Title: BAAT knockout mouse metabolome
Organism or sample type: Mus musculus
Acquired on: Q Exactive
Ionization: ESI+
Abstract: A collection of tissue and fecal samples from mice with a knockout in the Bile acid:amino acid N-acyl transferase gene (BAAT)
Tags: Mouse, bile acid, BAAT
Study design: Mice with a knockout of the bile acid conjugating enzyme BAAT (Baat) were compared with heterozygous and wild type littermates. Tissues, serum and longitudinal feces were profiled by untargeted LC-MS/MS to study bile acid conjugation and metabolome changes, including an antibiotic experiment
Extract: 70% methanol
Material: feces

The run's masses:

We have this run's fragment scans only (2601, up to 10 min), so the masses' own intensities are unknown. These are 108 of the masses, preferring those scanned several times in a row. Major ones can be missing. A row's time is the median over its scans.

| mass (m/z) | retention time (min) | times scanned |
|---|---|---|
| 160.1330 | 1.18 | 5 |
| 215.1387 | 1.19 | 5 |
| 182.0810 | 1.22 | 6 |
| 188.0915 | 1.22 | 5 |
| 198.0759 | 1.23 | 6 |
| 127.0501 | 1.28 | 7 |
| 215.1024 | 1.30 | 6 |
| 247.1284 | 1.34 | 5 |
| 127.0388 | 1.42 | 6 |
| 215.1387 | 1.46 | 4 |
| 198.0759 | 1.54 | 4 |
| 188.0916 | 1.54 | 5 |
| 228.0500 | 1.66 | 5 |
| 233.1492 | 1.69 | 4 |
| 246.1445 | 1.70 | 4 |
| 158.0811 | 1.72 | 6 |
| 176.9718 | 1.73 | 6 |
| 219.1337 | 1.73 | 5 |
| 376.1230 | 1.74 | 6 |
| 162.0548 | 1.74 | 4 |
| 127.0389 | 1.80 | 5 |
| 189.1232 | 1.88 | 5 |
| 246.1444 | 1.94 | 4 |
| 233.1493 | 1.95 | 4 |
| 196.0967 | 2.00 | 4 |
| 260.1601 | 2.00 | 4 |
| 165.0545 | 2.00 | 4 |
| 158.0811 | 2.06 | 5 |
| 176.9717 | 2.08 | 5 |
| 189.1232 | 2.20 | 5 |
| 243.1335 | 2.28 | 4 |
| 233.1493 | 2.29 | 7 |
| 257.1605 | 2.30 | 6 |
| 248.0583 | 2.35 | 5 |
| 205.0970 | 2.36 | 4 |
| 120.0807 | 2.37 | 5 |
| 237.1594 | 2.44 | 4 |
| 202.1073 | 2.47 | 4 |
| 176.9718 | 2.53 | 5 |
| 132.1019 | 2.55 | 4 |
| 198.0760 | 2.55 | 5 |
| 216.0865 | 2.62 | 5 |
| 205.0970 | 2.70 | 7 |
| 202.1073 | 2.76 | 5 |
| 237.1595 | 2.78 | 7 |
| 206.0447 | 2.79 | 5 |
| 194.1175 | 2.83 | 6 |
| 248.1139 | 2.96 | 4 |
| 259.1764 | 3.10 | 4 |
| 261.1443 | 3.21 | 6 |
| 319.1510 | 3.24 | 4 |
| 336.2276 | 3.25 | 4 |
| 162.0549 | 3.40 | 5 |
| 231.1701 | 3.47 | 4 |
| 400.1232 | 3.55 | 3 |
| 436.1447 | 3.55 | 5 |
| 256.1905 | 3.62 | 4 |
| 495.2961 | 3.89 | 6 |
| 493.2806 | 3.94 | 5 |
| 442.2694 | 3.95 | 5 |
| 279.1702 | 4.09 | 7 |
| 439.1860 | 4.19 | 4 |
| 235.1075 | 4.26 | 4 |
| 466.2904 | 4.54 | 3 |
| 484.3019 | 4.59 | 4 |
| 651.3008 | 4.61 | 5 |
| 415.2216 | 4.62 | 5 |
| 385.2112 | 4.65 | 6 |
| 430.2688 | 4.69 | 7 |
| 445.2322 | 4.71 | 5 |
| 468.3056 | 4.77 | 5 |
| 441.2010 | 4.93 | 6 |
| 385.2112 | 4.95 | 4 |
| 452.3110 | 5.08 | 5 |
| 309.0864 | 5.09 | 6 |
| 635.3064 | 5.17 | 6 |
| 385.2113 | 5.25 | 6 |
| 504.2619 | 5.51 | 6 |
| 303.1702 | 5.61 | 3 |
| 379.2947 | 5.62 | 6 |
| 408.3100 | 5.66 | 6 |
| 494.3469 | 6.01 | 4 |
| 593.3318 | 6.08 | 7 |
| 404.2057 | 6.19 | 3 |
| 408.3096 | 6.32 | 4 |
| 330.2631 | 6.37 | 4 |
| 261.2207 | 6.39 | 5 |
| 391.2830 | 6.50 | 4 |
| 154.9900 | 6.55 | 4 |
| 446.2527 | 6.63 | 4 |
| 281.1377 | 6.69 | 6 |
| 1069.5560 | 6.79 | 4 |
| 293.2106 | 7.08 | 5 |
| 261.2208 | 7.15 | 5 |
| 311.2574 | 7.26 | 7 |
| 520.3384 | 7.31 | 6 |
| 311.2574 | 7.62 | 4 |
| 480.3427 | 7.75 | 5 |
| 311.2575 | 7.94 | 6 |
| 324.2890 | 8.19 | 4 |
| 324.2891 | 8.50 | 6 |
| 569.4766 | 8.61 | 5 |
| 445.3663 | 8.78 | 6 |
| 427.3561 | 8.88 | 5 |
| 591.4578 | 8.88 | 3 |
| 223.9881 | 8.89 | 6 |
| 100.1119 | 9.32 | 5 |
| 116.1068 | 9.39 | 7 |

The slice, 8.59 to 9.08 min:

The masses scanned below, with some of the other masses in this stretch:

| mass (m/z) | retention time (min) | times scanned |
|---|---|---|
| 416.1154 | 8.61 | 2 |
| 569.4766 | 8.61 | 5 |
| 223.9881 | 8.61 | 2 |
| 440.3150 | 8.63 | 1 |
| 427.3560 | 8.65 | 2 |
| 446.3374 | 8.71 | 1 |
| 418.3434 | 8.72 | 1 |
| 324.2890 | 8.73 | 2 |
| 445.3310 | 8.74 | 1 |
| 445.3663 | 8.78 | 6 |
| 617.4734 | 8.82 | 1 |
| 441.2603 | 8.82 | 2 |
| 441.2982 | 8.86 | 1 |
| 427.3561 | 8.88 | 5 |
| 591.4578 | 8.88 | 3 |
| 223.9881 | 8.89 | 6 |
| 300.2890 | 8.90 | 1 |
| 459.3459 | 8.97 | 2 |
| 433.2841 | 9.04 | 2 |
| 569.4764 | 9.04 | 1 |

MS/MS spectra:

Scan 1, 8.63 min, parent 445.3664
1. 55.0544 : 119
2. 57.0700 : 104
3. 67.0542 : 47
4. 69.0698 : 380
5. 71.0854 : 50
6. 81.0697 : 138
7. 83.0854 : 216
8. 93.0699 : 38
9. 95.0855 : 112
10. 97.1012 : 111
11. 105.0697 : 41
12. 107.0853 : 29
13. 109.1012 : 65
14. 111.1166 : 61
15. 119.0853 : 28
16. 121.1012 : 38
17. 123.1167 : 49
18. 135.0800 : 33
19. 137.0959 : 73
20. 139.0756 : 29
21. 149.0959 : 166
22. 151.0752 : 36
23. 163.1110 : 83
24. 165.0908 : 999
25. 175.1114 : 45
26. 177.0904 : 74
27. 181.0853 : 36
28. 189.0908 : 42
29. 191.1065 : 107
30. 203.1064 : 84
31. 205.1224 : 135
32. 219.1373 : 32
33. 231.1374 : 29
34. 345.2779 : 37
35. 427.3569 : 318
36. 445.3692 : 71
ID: Composition C29H49O3+; not identified further. Likely class: Prenol lipids.
Peak formulas, by exact mass:
  55.0544 = C4H7+
  57.0700 = C4H9+
  67.0542 = C5H7+
  69.0698 = C5H9+
  71.0854 = C5H11+
  81.0697 = C6H9+
  83.0854 = C6H11+
  95.0855 = C7H11+
  97.1012 = C7H13+
  105.0697 = C8H9+
  109.1012 = C8H13+
  111.1166 = C8H15+
  123.1167 = C9H15+
  137.0959 = C9H13O+
  149.0959 = C10H13O+
  163.1110 = C11H15O+
  165.0908 = C10H13O2+
  175.1114 = C12H15O+
  177.0904 = C11H13O2+
  189.0908 = C12H13O2+
  191.1065 = C12H15O2+
  203.1064 = C13H15O2+
  205.1224 = C13H17O2+
  427.3569 = C29H47O2+
  445.3692 = precursor

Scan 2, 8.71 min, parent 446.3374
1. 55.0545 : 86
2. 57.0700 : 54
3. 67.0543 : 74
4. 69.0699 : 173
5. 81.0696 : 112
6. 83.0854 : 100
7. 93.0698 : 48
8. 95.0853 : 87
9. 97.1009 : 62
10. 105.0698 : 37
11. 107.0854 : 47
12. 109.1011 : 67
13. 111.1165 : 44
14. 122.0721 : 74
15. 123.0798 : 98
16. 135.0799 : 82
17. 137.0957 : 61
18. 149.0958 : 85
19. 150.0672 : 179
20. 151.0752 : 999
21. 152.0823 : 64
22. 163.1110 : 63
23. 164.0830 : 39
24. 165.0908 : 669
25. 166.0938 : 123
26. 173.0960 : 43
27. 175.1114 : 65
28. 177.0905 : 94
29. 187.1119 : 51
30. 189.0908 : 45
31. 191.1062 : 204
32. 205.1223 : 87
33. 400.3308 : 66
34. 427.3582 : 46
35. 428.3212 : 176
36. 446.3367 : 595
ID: Level 4: C26H43N3O3 | [M+H]+.
Peak formulas, by exact mass:
  55.0545 = C4H7+
  57.0700 = C4H9+
  67.0543 = C5H7+
  69.0699 = C5H9+
  81.0696 = C6H9+
  83.0854 = C6H11+
  93.0698 = C7H9+
  95.0853 = C7H11+
  97.1009 = C7H13+
  107.0854 = C8H11+
  109.1011 = C8H13+
  111.1165 = C8H15+
  123.0798 = C8H11O+
  135.0799 = C9H11O+
  137.0957 = C9H13O+
  149.0958 = C10H13O+
  150.0672 = C9H10O2+•
  151.0752 = C9H11O2+
  152.0823 = C7H10N3O+
  163.1110 = C11H15O+
  165.0908 = C10H13O2+
  173.0960 = C12H13O+
  175.1114 = C12H15O+
  177.0905 = C11H13O2+
  187.1119 = C13H15O+
  189.0908 = C12H13O2+
  191.1062 = C12H15O2+
  205.1223 = C13H17O2+
  400.3308 = C25H42N3O+
  446.3367 = precursor

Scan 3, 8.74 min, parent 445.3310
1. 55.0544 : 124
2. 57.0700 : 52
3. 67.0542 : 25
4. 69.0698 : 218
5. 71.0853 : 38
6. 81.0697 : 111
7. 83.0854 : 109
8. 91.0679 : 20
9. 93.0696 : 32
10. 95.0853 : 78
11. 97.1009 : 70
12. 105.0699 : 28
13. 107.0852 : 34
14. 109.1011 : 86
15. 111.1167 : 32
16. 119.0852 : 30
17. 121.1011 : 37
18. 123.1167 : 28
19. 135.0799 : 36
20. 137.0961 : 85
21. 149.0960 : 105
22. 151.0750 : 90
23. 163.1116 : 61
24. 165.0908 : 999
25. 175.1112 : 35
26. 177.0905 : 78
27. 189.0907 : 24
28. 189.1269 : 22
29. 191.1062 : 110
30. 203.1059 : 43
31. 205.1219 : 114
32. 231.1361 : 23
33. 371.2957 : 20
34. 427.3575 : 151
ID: Formula C28H44O4 ([M+H]+), rings plus double bonds: 7. No structure assigned.
Peak formulas, by exact mass:
  55.0544 = C4H7+
  57.0700 = C4H9+
  69.0698 = C5H9+
  81.0697 = C6H9+
  83.0854 = C6H11+
  95.0853 = C7H11+
  97.1009 = C7H13+
  109.1011 = C8H13+
  137.0961 = C9H13O+
  149.0960 = C10H13O+
  151.0750 = C9H11O2+
  163.1116 = C11H15O+
  165.0908 = C10H13O2+
  177.0905 = C11H13O2+
  191.1062 = C12H15O2+
  203.1059 = C13H15O2+
  205.1219 = C13H17O2+

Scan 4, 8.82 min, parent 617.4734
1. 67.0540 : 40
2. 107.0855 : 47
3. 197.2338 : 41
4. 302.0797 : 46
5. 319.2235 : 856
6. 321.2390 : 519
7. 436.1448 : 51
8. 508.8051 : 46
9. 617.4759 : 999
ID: Tentative composition C36H66NaO6+.
Peak formulas, by exact mass:
  67.0540 = C5H7+
  107.0855 = C8H11+
  319.2235 = C18H32NaO3+
  321.2390 = C18H34NaO3+
  617.4759 = precursor

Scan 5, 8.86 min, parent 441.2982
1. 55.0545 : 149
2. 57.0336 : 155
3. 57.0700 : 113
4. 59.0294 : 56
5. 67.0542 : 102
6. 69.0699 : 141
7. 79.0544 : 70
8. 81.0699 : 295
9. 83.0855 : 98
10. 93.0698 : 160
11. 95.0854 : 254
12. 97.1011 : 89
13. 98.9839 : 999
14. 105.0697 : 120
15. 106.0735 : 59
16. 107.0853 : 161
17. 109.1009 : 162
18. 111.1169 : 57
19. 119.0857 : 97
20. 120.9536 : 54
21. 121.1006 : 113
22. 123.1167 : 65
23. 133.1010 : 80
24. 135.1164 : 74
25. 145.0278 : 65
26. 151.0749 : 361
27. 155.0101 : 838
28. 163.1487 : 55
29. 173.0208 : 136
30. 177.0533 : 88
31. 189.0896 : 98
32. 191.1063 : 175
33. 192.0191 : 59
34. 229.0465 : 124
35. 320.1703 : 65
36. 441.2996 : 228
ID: Tentative composition C28H41O4+. This spectrum alone may not be enough to confirm it.
Peak formulas, by exact mass:
  55.0545 = C4H7+
  57.0336 = C3H5O+
  57.0700 = C4H9+
  67.0542 = C5H7+
  69.0699 = C5H9+
  79.0544 = C6H7+
  81.0699 = C6H9+
  83.0855 = C6H11+
  93.0698 = C7H9+
  95.0854 = C7H11+
  97.1011 = C7H13+
  105.0697 = C8H9+
  107.0853 = C8H11+
  109.1009 = C8H13+
  111.1169 = C8H15+
  119.0857 = C9H11+
  121.1006 = C9H13+
  123.1167 = C9H15+
  133.1010 = C10H13+
  135.1164 = C10H15+
  145.0278 = C9H5O2+
  151.0749 = C9H11O2+
  163.1487 = C12H19+
  191.1063 = C12H15O2+
  441.2996 = precursor

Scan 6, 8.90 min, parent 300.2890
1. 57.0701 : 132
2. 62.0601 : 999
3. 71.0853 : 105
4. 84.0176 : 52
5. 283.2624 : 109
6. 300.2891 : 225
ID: [M+H]+ of NAE 16:0, C18H37NO2 (rule-based lipid annotation).
Peak formulas, by exact mass:
  57.0701 = C4H9+
  62.0601 = C2H8NO+
  71.0853 = C5H11+
  283.2624 = C18H35O2+
  300.2891 = precursor

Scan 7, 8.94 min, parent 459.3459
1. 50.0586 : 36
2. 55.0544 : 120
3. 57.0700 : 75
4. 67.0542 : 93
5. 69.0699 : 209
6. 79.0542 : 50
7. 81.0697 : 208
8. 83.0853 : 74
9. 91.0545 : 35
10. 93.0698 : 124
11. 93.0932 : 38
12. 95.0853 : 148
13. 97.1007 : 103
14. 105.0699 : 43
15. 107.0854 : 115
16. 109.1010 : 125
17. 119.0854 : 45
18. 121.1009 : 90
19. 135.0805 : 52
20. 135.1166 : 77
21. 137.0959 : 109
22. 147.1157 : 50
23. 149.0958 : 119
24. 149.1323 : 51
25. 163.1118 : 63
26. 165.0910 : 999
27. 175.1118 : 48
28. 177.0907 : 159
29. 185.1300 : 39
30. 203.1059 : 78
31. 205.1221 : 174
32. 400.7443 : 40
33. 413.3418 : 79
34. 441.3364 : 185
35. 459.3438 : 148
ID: Composition C29H47O4+; not identified further. Likely class: Prenol lipids.
Peak formulas, by exact mass:
  55.0544 = C4H7+
  57.0700 = C4H9+
  67.0542 = C5H7+
  69.0699 = C5H9+
  79.0542 = C6H7+
  81.0697 = C6H9+
  83.0853 = C6H11+
  93.0698 = C7H9+
  95.0853 = C7H11+
  97.1007 = C7H13+
  105.0699 = C8H9+
  107.0854 = C8H11+
  109.1010 = C8H13+
  119.0854 = C9H11+
  121.1009 = C9H13+
  135.0805 = C9H11O+
  135.1166 = C10H15+
  137.0959 = C9H13O+
  147.1157 = C11H15+
  149.0958 = C10H13O+
  149.1323 = C11H17+
  163.1118 = C11H15O+
  165.0910 = C10H13O2+
  175.1118 = C12H15O+
  177.0907 = C11H13O2+
  203.1059 = C13H15O2+
  205.1221 = C13H17O2+
  413.3418 = C28H45O2+
  441.3364 = C29H45O3+
  459.3438 = precursor

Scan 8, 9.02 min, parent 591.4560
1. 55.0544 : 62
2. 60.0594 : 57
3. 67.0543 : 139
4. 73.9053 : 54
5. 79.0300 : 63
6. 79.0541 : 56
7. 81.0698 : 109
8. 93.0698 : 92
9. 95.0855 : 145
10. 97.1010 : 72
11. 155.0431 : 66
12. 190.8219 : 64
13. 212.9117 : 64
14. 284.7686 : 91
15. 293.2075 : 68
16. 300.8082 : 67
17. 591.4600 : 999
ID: Likely formula C34H64O6 ([M+Na]+, ion C34H64NaO6+). Another ion of the same compound would help confirm this.
Peak formulas, by exact mass:
  55.0544 = C4H7+
  67.0543 = C5H7+
  79.0541 = C6H7+
  81.0698 = C6H9+
  93.0698 = C7H9+
  95.0855 = C7H11+
  97.1010 = C7H13+
  293.2075 = C16H30NaO3+
  591.4600 = precursor

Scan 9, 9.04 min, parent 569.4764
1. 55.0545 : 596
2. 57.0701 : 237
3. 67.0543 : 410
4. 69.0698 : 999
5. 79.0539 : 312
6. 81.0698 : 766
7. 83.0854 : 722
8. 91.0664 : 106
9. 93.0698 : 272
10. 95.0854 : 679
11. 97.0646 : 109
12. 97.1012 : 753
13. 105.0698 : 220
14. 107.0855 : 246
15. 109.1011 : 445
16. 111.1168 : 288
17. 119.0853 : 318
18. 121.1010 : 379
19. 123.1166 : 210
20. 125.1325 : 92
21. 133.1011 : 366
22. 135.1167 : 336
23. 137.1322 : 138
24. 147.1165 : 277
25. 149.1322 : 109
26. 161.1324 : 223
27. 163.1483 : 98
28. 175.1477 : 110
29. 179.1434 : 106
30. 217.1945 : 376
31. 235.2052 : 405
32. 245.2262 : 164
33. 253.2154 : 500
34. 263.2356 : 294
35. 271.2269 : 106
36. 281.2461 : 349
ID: Tentative composition C34H65O6+.
Peak formulas, by exact mass:
  55.0545 = C4H7+
  57.0701 = C4H9+
  67.0543 = C5H7+
  69.0698 = C5H9+
  79.0539 = C6H7+
  81.0698 = C6H9+
  83.0854 = C6H11+
  93.0698 = C7H9+
  95.0854 = C7H11+
  97.0646 = C6H9O+
  97.1012 = C7H13+
  105.0698 = C8H9+
  107.0855 = C8H11+
  109.1011 = C8H13+
  111.1168 = C8H15+
  119.0853 = C9H11+
  121.1010 = C9H13+
  123.1166 = C9H15+
  125.1325 = C9H17+
  133.1011 = C10H13+
  135.1167 = C10H15+
  137.1322 = C10H17+
  147.1165 = C11H15+
  149.1322 = C11H17+
  161.1324 = C12H17+
  163.1483 = C12H19+
  175.1477 = C13H19+
  179.1434 = C12H19O+
  217.1945 = C16H25+
  235.2052 = C16H27O+
  245.2262 = C18H29+
  253.2154 = C16H29O2+
  263.2356 = C18H31O+
  271.2269 = C16H31O3+
  281.2461 = C18H33O2+

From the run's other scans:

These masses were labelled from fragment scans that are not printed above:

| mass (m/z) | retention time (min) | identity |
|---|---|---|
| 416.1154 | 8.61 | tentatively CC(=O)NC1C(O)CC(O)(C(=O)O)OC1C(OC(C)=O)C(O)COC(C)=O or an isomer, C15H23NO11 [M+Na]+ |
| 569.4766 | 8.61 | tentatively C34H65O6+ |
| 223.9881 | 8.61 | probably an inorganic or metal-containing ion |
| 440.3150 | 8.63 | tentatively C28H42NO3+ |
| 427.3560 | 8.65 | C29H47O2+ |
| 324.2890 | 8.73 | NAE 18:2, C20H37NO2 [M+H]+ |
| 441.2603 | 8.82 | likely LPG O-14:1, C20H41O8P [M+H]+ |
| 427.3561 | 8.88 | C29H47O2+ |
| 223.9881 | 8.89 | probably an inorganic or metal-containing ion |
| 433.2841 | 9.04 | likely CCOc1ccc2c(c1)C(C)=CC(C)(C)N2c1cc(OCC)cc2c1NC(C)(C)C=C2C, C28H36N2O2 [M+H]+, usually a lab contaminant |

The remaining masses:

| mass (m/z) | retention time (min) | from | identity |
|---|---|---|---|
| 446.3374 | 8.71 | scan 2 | probably C26H43N3O3 [M+H]+ |
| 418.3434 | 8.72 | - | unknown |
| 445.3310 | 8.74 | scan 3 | probably C28H44O4 [M+H]+ |
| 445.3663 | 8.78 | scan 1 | C29H49O3+ |
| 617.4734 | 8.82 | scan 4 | tentatively C36H66NaO6+ |
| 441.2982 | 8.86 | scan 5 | tentatively C28H41O4+ |
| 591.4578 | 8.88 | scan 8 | probably C34H64O6 [M+Na]+ |
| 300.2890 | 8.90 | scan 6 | NAE 16:0, C18H37NO2 [M+H]+ |
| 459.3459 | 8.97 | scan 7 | C29H47O4+ |
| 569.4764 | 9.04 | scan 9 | tentatively C34H65O6+ |